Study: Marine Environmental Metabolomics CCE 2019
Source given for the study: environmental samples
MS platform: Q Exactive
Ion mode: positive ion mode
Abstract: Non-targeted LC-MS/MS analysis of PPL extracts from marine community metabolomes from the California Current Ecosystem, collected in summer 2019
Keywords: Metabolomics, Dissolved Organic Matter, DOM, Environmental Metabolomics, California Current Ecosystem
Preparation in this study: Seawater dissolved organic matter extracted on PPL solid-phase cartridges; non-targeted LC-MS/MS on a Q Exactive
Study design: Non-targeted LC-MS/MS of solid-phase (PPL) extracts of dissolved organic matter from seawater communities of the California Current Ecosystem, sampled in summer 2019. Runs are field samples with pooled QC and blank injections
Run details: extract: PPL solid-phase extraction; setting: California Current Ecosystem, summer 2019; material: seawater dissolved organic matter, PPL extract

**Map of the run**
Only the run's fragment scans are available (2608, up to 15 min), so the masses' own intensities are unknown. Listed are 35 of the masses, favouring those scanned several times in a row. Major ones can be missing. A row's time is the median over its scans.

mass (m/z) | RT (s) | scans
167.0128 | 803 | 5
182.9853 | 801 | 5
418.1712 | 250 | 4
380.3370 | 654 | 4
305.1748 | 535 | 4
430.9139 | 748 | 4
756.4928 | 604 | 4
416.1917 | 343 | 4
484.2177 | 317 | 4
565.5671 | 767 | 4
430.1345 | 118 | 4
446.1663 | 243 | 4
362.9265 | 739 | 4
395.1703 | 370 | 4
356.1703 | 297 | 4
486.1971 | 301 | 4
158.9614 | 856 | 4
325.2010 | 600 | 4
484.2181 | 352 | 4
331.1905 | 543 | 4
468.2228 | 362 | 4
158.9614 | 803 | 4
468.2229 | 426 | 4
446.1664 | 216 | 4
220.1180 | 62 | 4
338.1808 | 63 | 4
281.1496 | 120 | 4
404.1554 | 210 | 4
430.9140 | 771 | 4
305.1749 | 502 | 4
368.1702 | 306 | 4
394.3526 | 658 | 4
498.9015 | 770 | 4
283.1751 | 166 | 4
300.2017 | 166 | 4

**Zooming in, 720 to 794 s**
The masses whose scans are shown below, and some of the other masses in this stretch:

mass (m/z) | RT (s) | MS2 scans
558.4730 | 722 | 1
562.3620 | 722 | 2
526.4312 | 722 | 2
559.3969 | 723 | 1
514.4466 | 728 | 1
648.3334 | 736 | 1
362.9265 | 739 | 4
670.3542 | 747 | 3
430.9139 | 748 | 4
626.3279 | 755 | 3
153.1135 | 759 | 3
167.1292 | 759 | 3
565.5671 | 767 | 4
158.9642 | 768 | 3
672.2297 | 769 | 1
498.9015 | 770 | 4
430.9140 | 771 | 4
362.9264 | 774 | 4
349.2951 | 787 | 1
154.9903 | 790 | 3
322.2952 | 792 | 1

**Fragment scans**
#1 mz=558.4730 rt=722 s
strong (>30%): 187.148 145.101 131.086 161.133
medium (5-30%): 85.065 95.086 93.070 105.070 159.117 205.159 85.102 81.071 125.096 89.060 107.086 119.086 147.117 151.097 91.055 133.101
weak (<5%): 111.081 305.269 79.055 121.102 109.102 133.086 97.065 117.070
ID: Best ion formula, uncertain: C32H64NO6+. This ion alone may not settle the call. Confidence 0.87.
Assigned peaks: 81.071: C6H9+; 85.065: C5H9O+; 85.102: C6H13+; 91.055: C7H7+; 93.070: C7H9+; 95.086: C7H11+; 105.070: C8H9+; 107.086: C8H11+; 111.081: C7H11O+; 119.086: C9H11+; 125.096: C8H13O+; 131.086: C10H11+; 133.101: C10H13+; 145.101: C11H13+; 147.117: C11H15+; 151.097: C6H15O4+; 159.117: C12H15+; 161.133: C12H17+; 187.148: C14H19+; 205.159: C14H21O+

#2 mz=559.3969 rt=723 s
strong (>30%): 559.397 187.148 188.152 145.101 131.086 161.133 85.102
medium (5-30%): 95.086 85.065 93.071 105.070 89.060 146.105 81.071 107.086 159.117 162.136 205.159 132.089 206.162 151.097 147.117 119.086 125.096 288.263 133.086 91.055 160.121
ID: Best ion formula, uncertain: C32H56NaO6+. This ion alone may not settle the call. Confidence 0.75.
Assigned peaks: 81.071: C6H9+; 85.065: C5H9O+; 85.102: C6H13+; 91.055: C7H7+; 93.071: C7H9+; 95.086: C7H11+; 105.070: C8H9+; 107.086: C8H11+; 119.086: C9H11+; 125.096: C8H13O+; 131.086: C10H11+; 145.101: C11H13+; 147.117: C11H15+; 151.097: C6H15O4+; 159.117: C12H15+; 161.133: C12H17+; 187.148: C14H19+; 205.159: C14H21O+; 559.397: C32H56NaO6+ precursor

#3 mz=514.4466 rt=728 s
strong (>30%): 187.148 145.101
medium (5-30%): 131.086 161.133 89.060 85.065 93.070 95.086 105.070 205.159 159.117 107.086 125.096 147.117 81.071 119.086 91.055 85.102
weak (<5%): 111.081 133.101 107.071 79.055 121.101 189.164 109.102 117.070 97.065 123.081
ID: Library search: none. No confident formula. Low-mass fragments fit 159.117 C12H15+, 145.101 C11H13+, 131.086 C10H11+, 125.096 C8H13O+, 119.086 C9H11+, 107.086 C8H11+, 105.070 C8H9+, 95.086 C7H11+, 93.070 C7H9+, 91.055 C7H7+, 89.060 C4H9O2+, 85.102 C6H13+, 85.065 C5H9O+, 81.071 C6H9+. Often a marker: 89.060 (polyethylene glycol unit); isomers are possible.

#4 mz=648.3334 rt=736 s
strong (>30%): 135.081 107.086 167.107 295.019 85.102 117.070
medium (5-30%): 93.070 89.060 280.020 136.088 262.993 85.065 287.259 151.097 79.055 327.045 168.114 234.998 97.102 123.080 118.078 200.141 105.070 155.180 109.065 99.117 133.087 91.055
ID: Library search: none. No confident formula. Low-mass fragments fit 168.114 C8H14N3O+, 155.180 C11H23+, 135.081 C9H11O+, 133.087 C6H13O3+, 123.080 C8H11O+, 117.070 C9H9+, 109.065 C7H9O+, 107.086 C8H11+, 105.070 C8H9+, 99.117 C7H15+, 97.102 C7H13+, 93.070 C7H9+, 91.055 C7H7+, 89.060 C4H9O2+, 85.102 C6H13+, 85.065 C5H9O+, 79.055 C6H7+. Often a marker: 89.060 (polyethylene glycol unit); isomers are possible.

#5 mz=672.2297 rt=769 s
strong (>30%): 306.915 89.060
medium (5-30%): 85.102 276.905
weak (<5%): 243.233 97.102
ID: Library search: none. No confident formula. Low-mass fragments fit 89.060 C4H9O2+, 85.102 C6H13+. Often a marker: 89.060 (polyethylene glycol unit); isomers are possible.

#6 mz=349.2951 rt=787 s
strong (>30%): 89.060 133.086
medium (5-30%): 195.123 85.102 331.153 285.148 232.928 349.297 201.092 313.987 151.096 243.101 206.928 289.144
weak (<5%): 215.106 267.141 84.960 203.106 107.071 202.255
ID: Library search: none. Formula candidates: C19H41O5+ 0.76. The first would be C19H40O5 as [M+H]+. If C19H41O5+: peaks explained: 195.123 C8H19O5+, 151.096 C6H15O4+, 85.102 C6H13+.

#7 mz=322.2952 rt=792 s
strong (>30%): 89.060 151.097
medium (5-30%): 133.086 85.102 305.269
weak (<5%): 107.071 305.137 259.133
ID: Tentatively 2-[2-(2-undecoxyethoxy)ethoxy]ethanol, CCCCCCCCCCCOCCOCCOCCO or a related isomer (C17H36O4, [M+NH4]+). Confidence 0.69. Likely class: Organooxygen compounds.
Assigned peaks: 85.102: C6H13+; 107.071: C4H11O3+; 151.097: C6H15O4+; 305.269: C17H37O4+ (loss of NH3)

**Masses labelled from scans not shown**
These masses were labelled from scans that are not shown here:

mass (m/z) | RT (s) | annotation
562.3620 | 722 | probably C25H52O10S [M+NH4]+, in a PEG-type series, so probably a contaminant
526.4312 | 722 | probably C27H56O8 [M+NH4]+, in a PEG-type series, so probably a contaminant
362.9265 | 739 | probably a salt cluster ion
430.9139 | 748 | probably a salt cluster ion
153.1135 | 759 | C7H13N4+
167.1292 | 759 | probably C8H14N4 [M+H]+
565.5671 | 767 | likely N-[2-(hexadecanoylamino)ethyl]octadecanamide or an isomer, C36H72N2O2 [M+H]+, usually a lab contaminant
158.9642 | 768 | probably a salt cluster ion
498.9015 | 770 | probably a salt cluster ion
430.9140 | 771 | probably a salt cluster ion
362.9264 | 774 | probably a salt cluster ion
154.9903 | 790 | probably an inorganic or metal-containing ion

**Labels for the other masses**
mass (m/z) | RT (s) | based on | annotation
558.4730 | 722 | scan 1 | tentatively C32H64NO6+
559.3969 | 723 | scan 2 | tentatively C32H56NaO6+
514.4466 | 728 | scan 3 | unknown
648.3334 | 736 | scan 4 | unknown
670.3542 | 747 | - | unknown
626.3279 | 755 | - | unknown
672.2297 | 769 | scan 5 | unknown
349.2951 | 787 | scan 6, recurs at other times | unknown (perhaps background, or a peak's tail)
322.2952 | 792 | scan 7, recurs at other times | tentatively 2-[2-(2-undecoxyethoxy)ethoxy]ethanol or an isomer, C17H36O4 [M+NH4]+, usually a lab contaminant (perhaps background, or a peak's tail)